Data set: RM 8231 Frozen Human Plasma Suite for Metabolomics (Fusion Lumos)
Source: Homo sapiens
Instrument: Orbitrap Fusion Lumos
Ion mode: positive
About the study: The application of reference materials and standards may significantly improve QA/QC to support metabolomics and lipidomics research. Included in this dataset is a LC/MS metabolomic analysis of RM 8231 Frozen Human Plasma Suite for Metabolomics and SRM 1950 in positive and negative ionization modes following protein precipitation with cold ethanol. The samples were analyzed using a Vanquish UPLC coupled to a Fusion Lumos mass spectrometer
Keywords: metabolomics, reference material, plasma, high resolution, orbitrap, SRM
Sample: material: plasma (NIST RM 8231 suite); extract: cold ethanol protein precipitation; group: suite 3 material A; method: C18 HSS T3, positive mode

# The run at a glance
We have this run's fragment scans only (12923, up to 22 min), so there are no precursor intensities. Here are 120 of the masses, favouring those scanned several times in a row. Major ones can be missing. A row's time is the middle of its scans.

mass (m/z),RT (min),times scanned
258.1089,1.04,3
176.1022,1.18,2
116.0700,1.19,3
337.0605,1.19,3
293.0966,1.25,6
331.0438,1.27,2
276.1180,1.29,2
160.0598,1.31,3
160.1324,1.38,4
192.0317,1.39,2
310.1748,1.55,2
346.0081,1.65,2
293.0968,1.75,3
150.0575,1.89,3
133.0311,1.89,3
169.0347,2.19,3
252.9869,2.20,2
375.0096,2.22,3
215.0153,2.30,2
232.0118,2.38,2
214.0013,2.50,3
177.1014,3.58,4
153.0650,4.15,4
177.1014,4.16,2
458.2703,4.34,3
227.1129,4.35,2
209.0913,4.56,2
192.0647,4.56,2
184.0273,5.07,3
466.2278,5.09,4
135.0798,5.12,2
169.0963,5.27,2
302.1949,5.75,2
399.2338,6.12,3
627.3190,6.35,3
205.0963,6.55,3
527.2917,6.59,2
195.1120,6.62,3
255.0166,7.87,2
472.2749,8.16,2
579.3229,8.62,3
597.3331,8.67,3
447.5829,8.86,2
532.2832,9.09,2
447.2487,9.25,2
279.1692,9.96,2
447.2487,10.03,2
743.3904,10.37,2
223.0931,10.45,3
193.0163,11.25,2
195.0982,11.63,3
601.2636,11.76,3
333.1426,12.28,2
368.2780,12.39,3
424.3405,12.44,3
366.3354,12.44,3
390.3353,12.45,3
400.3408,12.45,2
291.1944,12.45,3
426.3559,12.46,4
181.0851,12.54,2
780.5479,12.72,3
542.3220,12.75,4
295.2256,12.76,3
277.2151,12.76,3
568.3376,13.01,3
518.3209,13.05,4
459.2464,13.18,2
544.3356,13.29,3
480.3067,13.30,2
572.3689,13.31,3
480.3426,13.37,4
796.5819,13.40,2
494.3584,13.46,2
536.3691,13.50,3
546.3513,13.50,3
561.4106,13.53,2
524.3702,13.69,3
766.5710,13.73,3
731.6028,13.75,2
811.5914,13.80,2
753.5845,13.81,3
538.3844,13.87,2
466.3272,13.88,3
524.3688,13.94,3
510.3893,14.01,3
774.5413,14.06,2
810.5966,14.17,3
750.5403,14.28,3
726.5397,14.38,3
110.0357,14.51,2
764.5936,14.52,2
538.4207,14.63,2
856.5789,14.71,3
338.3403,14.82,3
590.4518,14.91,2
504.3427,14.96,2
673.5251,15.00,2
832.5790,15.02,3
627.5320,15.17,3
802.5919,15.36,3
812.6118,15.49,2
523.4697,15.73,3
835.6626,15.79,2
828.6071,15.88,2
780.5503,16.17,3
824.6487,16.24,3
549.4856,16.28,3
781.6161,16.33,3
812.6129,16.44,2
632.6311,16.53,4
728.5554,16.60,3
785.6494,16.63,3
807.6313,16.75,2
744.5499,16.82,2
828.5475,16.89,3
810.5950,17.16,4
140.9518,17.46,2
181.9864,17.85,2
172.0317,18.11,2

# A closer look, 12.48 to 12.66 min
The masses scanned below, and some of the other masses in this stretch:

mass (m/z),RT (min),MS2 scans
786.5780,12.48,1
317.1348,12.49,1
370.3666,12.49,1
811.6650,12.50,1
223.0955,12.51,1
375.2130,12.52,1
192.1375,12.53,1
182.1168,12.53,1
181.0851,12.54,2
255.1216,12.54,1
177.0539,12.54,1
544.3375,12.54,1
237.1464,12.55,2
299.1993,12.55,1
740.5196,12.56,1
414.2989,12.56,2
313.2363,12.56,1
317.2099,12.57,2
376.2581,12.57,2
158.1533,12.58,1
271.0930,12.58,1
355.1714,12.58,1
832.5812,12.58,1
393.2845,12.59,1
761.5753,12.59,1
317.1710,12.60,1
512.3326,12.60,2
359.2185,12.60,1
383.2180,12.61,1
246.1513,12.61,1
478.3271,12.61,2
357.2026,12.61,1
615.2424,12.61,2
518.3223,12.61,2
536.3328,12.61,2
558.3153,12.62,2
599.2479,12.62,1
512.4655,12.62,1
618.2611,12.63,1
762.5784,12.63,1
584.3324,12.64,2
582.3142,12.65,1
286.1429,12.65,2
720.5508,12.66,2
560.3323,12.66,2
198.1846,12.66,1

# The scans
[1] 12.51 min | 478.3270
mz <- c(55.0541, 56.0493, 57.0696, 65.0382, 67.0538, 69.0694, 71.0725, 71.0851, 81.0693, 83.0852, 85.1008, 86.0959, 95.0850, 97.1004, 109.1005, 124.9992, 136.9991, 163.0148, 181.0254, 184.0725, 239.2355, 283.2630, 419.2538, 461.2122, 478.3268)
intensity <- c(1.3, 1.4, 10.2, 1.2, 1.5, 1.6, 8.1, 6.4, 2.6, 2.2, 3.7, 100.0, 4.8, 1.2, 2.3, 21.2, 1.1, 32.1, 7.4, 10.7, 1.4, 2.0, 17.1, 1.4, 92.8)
A weak lead: LPC 16:0, C24H50NO7P, [M+H-H2O]+. Confidence 0.56.
Peak assignments: 57.0696 C4H9+; 71.0851 C5H11+; 86.0959 C5H12N+; 95.0850 C7H11+; 124.9992 C2H6O4P+; 163.0148 C5H8O4P+; 181.0254 C5H10O5P+; 184.0725 C5H15NO4P+; 419.2538 C21H40O6P+ (loss of C3H9N); 478.3268 precursor

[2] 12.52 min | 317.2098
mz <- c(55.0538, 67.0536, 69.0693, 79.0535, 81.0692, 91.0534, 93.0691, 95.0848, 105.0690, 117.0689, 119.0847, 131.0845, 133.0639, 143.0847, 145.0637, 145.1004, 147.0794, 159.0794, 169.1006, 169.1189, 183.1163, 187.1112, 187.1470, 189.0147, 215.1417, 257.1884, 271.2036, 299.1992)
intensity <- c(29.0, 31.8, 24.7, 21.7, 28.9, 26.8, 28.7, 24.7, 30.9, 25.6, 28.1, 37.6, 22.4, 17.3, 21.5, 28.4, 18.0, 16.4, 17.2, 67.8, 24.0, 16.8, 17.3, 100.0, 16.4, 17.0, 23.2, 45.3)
Composition C20H29O3+; not identified further. Confidence 1.00.
Structure candidates, most likely first: 15-deoxy-PGJ2, CCCCCC=CC=C1C(=O)C=CC1CC=CCCCC(=O)O as [M+H]+ 0.09; prostaglandin J2, CCCCCC(O)C=CC1=C(C=CCCCCC(=O)O)CCC1=O as [M+H-H2O]+ 0.09; CCCCCC=CC=C1C(=O)CCC1C=CC(O)CCCC(=O)O as [M+H-H2O]+ 0.08; not listed 0.74
Peak assignments: 55.0538 C4H7+; 67.0536 C5H7+; 69.0693 C5H9+; 79.0535 C6H7+; 81.0692 C6H9+; 91.0534 C7H7+; 93.0691 C7H9+; 95.0848 C7H11+; 105.0690 C8H9+; 117.0689 C9H9+; 119.0847 C9H11+; 131.0845 C10H11+; 133.0639 C9H9O+; 143.0847 C11H11+; 145.0637 C10H9O+; 145.1004 C11H13+; 147.0794 C10H11O+; 159.0794 C11H11O+; 169.1006 C13H13+; 183.1163 C14H15+; 187.1112 C13H15O+; 187.1470 C14H19+; 215.1417 C15H19O+; 257.1884 C18H25O+ (loss of C2H4O2); 271.2036 C19H27O+ (loss of CH2O2); 299.1992 C20H27O2+ (loss of H2O)

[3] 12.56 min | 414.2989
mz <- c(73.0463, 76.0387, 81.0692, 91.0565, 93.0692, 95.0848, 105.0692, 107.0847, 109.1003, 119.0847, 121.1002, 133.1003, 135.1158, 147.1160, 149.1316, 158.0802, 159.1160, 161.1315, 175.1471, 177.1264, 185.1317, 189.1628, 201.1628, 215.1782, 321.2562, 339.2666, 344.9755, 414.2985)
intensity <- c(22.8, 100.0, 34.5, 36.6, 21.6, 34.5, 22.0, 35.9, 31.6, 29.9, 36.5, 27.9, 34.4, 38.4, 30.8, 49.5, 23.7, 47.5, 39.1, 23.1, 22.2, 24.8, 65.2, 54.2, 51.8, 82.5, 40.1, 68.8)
Neutral formula C26H43NO5 ([M+H-2H2O]+); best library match Glycoursodeoxycholic acid, SMILES CC(CCC(=O)NCC(=O)O)C1CCC2C3C(O)CC4CC(O)CCC4(C)C3CCC12C.
Peak assignments: 76.0387 C2H6NO2+; 81.0692 C6H9+; 93.0692 C7H9+; 95.0848 C7H11+; 105.0692 C8H9+; 107.0847 C8H11+; 109.1003 C8H13+; 119.0847 C9H11+; 121.1002 C9H13+; 133.1003 C10H13+; 135.1158 C10H15+; 147.1160 C11H15+; 149.1316 C11H17+; 158.0802 C7H12NO3+; 159.1160 C12H15+; 161.1315 C12H17+; 175.1471 C13H19+; 177.1264 C12H17O+; 185.1317 C14H17+; 189.1628 C14H21+; 201.1628 C15H21+; 215.1782 C16H23+; 321.2562 C24H33+ (loss of C2H7NO3); 339.2666 C24H35O+ (loss of C2H5NO2); 414.2985 precursor

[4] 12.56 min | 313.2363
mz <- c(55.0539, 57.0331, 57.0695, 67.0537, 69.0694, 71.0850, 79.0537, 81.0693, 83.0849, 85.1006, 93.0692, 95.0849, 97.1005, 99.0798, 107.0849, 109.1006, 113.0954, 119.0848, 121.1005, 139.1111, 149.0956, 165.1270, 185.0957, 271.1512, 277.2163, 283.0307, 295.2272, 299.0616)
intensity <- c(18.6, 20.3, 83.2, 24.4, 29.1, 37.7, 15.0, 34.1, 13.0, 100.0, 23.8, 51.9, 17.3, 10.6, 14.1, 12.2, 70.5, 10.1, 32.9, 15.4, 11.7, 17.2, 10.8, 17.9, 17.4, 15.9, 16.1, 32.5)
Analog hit: FA 18:1;O2 | [M+H-H2O]+ | delta +15.9949 | +O. Ion formula C18H33O4+. Treat the relationship as a lead only.
Peak assignments: 55.0539 C4H7+; 57.0695 C4H9+; 67.0537 C5H7+; 69.0694 C5H9+; 71.0850 C5H11+; 79.0537 C6H7+; 81.0693 C6H9+; 83.0849 C6H11+; 85.1006 C6H13+; 93.0692 C7H9+; 95.0849 C7H11+; 97.1005 C7H13+; 99.0798 C6H11O+; 107.0849 C8H11+; 109.1006 C8H13+; 113.0954 C7H13O+; 119.0848 C9H11+; 121.1005 C9H13+; 139.1111 C9H15O+; 149.0956 C10H13O+; 165.1270 C11H17O+

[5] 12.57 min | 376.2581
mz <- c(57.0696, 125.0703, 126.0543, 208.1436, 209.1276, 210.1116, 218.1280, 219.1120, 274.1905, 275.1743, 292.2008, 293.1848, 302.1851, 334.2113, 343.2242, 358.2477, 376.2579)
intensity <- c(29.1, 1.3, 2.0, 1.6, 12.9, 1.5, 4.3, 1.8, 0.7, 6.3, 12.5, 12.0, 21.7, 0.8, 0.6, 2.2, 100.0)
[M+H]+ of C21H33N3O3, probably CC(C)(C)C(=O)Nc1cc(NC(=O)C(C)(C)C)cc(NC(=O)C(C)(C)C)c1. Confidence 0.75.
Structure candidates for C21H33N3O3 [M+H]+, most likely first: CC(C)(C)C(=O)Nc1cc(NC(=O)C(C)(C)C)cc(NC(=O)C(C)(C)C)c1 0.75; not listed 0.25
Peak assignments: 57.0696 C4H9+; 125.0703 C6H9N2O+; 126.0543 C6H8NO2+; 208.1436 C11H18N3O+; 209.1276 C11H17N2O2+; 210.1116 C11H16NO3+; 218.1280 C12H16N3O+; 219.1120 C12H15N2O2+; 275.1743 C16H23N2O2+; 376.2579 precursor

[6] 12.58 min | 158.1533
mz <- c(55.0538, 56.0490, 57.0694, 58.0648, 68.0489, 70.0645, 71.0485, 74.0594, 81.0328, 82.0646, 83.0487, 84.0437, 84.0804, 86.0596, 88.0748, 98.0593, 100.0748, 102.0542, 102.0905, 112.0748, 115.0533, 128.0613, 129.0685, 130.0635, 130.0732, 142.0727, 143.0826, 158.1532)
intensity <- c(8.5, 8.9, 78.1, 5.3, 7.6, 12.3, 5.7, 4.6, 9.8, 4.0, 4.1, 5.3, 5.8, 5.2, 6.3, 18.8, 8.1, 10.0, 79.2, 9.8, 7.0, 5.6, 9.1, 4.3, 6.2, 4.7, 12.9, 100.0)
Ion C9H20NO+, likely [M+H]+ of C9H19NO; structure open. Confidence 0.76.
Peak assignments: 55.0538 C4H7+; 56.0490 C3H6N+; 57.0694 C4H9+; 58.0648 C3H8N+; 68.0489 C4H6N+; 70.0645 C4H8N+ (loss of C5H12O); 71.0485 C4H7O+ (loss of C5H13N); 74.0594 C3H8NO+ (loss of C6H12); 82.0646 C5H8N+; 83.0487 C5H7O+; 84.0804 C5H10N+ (loss of C4H10O); 86.0596 C4H8NO+ (loss of C5H12); 88.0748 C4H10NO+ (loss of C5H10); 100.0748 C5H10NO+ (loss of C4H10); 102.0905 C5H12NO+ (loss of C4H8); 158.1532 precursor

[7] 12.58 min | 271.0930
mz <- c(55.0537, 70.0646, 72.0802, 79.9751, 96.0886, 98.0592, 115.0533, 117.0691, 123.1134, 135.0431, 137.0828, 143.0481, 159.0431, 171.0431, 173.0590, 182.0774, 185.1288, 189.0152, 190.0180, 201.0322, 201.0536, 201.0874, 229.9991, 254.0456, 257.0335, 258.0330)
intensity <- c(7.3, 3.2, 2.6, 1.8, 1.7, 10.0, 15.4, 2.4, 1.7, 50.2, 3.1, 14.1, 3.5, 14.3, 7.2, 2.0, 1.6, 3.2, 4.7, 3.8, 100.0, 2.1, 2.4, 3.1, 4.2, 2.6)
Best ion formula, uncertain: C14H16NaO4+. Another ion of the same compound would help confirm this. Confidence 0.69.
Peak assignments: 55.0537 C4H7+; 115.0533 C9H7+; 135.0431 C8H7O2+; 143.0481 C10H7O+; 171.0431 C11H7O2+; 173.0590 C11H9O2+ (loss of C3H7NaO2); 201.0536 C12H9O3+

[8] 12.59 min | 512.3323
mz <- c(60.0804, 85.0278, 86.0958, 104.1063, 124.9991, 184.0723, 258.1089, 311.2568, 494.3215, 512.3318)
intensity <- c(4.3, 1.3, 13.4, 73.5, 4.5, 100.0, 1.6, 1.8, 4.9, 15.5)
A weak lead: LPC 16:0;O, C24H50NO8P, [M+H]+. Confidence 0.99.
Peak assignments: 60.0804 C3H10N+; 86.0958 C5H12N+; 104.1063 C5H14NO+; 124.9991 C2H6O4P+; 184.0723 C5H15NO4P+; 494.3215 C24H49NO7P+ (loss of H2O); 512.3318 precursor

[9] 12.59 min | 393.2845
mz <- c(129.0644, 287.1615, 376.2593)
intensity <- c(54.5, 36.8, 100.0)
Elutes with scan 5, and together they fit one molecule, C21H33N3O3, as [M+H]+ there and [M+NH4]+ here. The ion is then C21H37N4O3+.

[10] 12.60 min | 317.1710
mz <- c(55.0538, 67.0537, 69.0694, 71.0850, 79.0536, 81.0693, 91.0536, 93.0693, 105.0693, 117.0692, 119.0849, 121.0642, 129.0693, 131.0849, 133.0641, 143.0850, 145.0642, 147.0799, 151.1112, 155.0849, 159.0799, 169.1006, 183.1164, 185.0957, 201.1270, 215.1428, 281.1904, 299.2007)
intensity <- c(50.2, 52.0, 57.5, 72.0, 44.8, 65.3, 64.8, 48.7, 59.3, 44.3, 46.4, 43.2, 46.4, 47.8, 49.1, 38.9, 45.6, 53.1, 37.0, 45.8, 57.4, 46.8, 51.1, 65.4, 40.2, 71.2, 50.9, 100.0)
Best ion formula, uncertain: C17H26NaO4+. A better scan would help confirm this. Confidence 0.88.
Peak assignments: 55.0538 C4H7+; 67.0537 C5H7+; 69.0694 C5H9+; 71.0850 C5H11+; 79.0536 C6H7+; 81.0693 C6H9+; 91.0536 C7H7+; 93.0693 C7H9+; 105.0693 C8H9+; 117.0692 C9H9+; 119.0849 C9H11+; 121.0642 C8H9O+; 129.0693 C10H9+; 131.0849 C10H11+; 133.0641 C9H9O+; 143.0850 C11H11+; 145.0642 C10H9O+; 147.0799 C10H11O+; 151.1112 C10H15O+; 155.0849 C12H11+; 159.0799 C11H11O+; 169.1006 C13H13+; 183.1164 C14H15+

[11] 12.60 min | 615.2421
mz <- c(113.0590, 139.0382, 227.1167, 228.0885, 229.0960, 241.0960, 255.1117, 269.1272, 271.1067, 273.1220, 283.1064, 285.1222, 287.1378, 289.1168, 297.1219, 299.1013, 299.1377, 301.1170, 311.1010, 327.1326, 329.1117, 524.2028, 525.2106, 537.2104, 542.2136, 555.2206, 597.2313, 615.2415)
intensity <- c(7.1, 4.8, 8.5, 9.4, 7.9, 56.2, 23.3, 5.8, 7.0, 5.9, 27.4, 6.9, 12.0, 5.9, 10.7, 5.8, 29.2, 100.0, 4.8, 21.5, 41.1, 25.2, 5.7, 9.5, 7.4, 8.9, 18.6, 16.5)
Ion C33H35N4O8+, likely [M+H]+ of C33H34N4O8; structure open. Confidence 0.97.
Peak assignments: 113.0590 C6H9O2+; 139.0382 C7H7O3+; 227.1167 C14H15N2O+; 229.0960 C13H13N2O2+; 241.0960 C14H13N2O2+; 255.1117 C15H15N2O2+; 269.1272 C16H17N2O2+; 271.1067 C15H15N2O3+; 273.1220 C15H17N2O3+; 283.1064 C16H15N2O3+; 285.1222 C16H17N2O3+; 287.1378 C16H19N2O3+; 289.1168 C15H17N2O4+; 297.1219 C17H17N2O3+; 299.1013 C16H15N2O4+; 299.1377 C17H19N2O3+; 301.1170 C16H17N2O4+; 311.1010 C17H15N2O4+; 327.1326 C18H19N2O4+; 329.1117 C17H17N2O5+; 524.2028 C32H30NO6+ (loss of CH5N3O2); 542.2136 C32H32NO7+ (loss of CH3N3O); 555.2206 C31H31N4O6+ (loss of C2H4O2); 597.2313 C33H33N4O7+ (loss of H2O); 615.2415 precursor

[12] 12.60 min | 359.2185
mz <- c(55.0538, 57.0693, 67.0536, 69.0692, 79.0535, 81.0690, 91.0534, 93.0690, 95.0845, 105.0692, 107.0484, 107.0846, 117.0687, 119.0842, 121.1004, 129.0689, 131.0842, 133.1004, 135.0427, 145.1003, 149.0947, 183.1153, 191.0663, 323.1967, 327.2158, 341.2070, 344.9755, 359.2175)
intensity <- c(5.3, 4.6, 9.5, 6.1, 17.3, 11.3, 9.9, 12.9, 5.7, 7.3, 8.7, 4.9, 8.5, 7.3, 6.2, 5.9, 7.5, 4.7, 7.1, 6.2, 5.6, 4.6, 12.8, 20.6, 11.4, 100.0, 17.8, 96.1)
Precursor loses H2O to 341.2070, 2 H2O to 323.1967. Fragments with one fitting formula: 149.0947 C10H13O+, 145.1003 C11H13+, 131.0842 C10H11+, 129.0689 C10H9+, 121.1004 C9H13+, 119.0842 C9H11+, 117.0687 C9H9+, 107.0484 C7H7O+, 105.0692 C8H9+, 95.0845 C7H11+, 93.0690 C7H9+, 91.0534 C7H7+, 81.0690 C6H9+, 79.0535 C6H7+, 69.0692 C5H9+, 67.0536 C5H7+, 55.0538 C4H7+. Candidate ion formulas, none certain: C20H32NaO4+, score 0.24.

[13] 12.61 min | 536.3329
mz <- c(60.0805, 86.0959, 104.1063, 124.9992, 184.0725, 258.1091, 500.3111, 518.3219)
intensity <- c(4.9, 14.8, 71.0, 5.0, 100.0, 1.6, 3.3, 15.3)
A weak lead: LPC 18:2;O, C26H50NO8P, [M+H]+. Confidence 0.95.
Peak assignments: 60.0805 C3H10N+; 86.0959 C5H12N+; 104.1063 C5H14NO+; 124.9992 C2H6O4P+; 184.0725 C5H15NO4P+; 518.3219 C26H49NO7P+ (loss of H2O)

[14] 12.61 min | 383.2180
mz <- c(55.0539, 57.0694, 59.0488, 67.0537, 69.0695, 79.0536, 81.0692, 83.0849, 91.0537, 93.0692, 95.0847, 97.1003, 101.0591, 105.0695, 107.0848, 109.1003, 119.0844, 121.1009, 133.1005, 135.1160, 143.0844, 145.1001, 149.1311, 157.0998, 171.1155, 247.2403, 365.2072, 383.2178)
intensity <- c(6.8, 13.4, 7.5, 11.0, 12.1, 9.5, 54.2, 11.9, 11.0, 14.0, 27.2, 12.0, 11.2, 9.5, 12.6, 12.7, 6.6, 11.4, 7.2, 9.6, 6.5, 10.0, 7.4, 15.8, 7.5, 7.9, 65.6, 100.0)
Ion C22H32NaO4+, likely [M+Na]+ of C22H32O4; structure open. Confidence 0.89.
Peak assignments: 55.0539 C4H7+; 57.0694 C4H9+; 59.0488 C3H7O+; 67.0537 C5H7+; 69.0695 C5H9+; 79.0536 C6H7+; 81.0692 C6H9+; 83.0849 C6H11+; 91.0537 C7H7+; 93.0692 C7H9+; 95.0847 C7H11+; 97.1003 C7H13+; 101.0591 C5H9O2+; 105.0695 C8H9+; 107.0848 C8H11+; 109.1003 C8H13+; 119.0844 C9H11+; 121.1009 C9H13+; 133.1005 C10H13+; 135.1160 C10H15+; 143.0844 C11H11+; 145.1001 C11H13+; 149.1311 C11H17+; 157.0998 C12H13+; 171.1155 C13H15+; 247.2403 C18H31+; 365.2072 C22H30NaO3+ (loss of H2O); 383.2178 precursor

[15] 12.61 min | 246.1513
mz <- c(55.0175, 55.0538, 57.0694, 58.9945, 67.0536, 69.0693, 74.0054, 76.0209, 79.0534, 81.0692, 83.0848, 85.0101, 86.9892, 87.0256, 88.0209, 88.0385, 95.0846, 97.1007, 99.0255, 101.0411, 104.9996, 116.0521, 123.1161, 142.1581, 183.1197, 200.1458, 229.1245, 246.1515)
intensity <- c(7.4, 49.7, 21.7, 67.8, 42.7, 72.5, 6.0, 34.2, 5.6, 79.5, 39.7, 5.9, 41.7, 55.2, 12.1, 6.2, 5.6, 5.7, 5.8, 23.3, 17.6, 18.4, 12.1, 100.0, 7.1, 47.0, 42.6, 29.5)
Tentatively 2-octyl-1,3-thiazolidine-4-carboxylic acid, CCCCCCCCC1NC(C(=O)O)CS1 (C12H23NO2S, [M+H]+). Confidence 0.70.
Structure candidates for C12H23NO2S [M+H]+, most likely first: 2-octyl-1,3-thiazolidine-4-carboxylic acid, CCCCCCCCC1NC(C(=O)O)CS1 0.70; not listed 0.30
Peak assignments: 55.0175 C3H3O+; 55.0538 C4H7+; 57.0694 C4H9+; 58.9945 C2H3S+; 67.0536 C5H7+; 69.0693 C5H9+; 74.0054 C2H4NS+; 76.0209 C2H6NS+; 79.0534 C6H7+; 81.0692 C6H9+; 83.0848 C6H11+; 85.0101 C4H5S+; 86.9892 C3H3OS+; 87.0256 C4H7S+; 88.0209 C3H6NS+; 88.0385 C3H6NO2+; 95.0846 C7H11+; 97.1007 C7H13+; 99.0255 C5H7S+; 101.0411 C5H9S+; 104.9996 C3H5O2S+; 116.0521 C5H10NS+; 123.1161 C9H15+; 142.1581 C9H20N+; 183.1197 C11H19S+ (loss of CH5NO2); 200.1458 C11H22NS+ (loss of CH2O2); 229.1245 C12H21O2S+ (loss of NH3); 246.1515 precursor

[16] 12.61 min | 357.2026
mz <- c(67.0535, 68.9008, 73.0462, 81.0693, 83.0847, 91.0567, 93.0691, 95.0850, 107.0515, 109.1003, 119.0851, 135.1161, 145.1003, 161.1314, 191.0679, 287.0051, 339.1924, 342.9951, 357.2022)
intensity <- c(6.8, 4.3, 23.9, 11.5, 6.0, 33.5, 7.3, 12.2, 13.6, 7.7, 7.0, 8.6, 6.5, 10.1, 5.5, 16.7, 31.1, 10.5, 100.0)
Ion C20H30NaO4+, likely [M+Na]+ of C20H30O4; structure open.

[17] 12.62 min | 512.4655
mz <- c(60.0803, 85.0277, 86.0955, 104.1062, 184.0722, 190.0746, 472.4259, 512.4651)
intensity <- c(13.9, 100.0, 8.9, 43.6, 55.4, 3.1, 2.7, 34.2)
Fragments with one fitting formula: 104.1062 C5H14NO+, 86.0955 C5H12N+, 85.0277 C4H5O2+, 60.0803 C3H10N+. Possible markers: 104.1062 (choline), 85.0277 (the acylcarnitine marker).

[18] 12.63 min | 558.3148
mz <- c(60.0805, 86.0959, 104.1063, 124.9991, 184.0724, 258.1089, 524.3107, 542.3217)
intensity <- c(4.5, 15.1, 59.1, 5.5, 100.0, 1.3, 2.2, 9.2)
Elutes with scan 13, and together they fit one molecule, C26H50NO8P, as [M+H]+ there and [M+Na]+ here. The ion is then C26H50NNaO8P+.
Peak assignments: 60.0805 C3H10N+; 86.0959 C5H12N+; 104.1063 C5H14NO+

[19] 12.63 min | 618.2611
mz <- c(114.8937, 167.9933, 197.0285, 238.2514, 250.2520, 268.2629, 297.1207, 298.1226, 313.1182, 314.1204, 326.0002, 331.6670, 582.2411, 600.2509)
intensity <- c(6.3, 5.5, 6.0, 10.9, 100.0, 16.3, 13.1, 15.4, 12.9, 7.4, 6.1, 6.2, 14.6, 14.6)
Best ion formula, uncertain: C33H37N4O8+. What was isolated is the M+1 isotope of that ion.

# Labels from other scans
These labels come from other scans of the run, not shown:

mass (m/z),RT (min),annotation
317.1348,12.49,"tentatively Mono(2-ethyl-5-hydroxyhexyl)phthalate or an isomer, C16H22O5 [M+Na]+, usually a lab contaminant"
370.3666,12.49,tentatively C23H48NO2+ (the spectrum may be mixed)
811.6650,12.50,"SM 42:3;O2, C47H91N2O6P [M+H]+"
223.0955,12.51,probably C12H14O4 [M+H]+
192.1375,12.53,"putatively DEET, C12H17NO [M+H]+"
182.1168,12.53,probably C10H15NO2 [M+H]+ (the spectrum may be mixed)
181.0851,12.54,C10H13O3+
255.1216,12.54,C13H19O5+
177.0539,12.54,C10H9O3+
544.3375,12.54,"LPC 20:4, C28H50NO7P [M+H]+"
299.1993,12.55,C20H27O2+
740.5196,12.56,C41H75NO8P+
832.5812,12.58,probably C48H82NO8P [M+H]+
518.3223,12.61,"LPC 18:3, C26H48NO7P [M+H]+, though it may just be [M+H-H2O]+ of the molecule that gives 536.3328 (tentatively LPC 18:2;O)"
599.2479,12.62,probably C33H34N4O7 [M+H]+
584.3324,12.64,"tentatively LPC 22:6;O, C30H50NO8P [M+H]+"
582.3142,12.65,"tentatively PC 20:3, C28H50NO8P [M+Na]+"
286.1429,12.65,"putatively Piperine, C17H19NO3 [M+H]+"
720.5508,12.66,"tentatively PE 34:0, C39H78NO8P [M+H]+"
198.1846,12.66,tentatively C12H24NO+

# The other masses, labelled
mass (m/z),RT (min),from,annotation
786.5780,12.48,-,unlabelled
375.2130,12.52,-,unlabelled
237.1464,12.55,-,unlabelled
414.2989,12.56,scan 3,"putatively Glycoursodeoxycholic acid, C26H43NO5 [M+H-2H2O]+"
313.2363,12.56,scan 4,C18H33O4+
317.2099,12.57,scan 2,C20H29O3+
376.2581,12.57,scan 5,"likely CC(C)(C)C(=O)Nc1cc(NC(=O)C(C)(C)C)cc(NC(=O)C(C)(C)C)c1, C21H33N3O3 [M+H]+, usually a lab contaminant"
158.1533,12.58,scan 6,probably C9H19NO [M+H]+
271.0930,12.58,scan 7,tentatively C14H16NaO4+
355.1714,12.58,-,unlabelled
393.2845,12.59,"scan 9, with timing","probably [M+NH4]+ of the molecule that gives 376.2581 (C21H33N3O3), usually a lab contaminant"
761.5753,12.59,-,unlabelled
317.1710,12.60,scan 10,tentatively C17H26NaO4+
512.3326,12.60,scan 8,"tentatively LPC 16:0;O, C24H50NO8P [M+H]+"
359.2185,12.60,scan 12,unlabelled
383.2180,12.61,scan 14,probably C22H32O4 [M+Na]+
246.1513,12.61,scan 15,"tentatively 2-octyl-1,3-thiazolidine-4-carboxylic acid, C12H23NO2S [M+H]+"
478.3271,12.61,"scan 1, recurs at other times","tentatively LPC 16:0, C24H50NO7P [M+H-H2O]+ (perhaps background, or a peak's tail)"
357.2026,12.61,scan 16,probably C20H30O4 [M+Na]+
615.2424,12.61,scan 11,probably C33H34N4O8 [M+H]+
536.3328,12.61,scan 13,"tentatively LPC 18:2;O, C26H50NO8P [M+H]+"
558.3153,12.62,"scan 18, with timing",probably [M+Na]+ of the molecule that gives 536.3328 (tentatively LPC 18:2;O)
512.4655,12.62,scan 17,unlabelled
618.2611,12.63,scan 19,perhaps an isotope peak of C33H37N4O8+
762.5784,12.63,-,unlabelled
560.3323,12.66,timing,probably [M+H]+ of the molecule that gives 582.3142 (tentatively PC 20:3)

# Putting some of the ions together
- At 12.57 min, 2 masses probably come from one molecule, likely CC(C)(C)C(=O)Nc1cc(NC(=O)C(C)(C)C)cc(NC(=O)C(C)(C)C)c1 (C21H33N3O3), usually a lab contaminant: 376.2581 [M+H]+ and 393.2845 [M+NH4]+.
- At 12.61 min, 2 masses probably come from one molecule, tentatively LPC 18:2;O (C26H50NO8P): 536.3328 [M+H]+ and 558.3153 [M+Na]+.
- At 12.65 min, 2 masses probably come from one molecule, tentatively PC 20:3 (C28H50NO8P): 582.3142 [M+Na]+ and 560.3323 [M+H]+.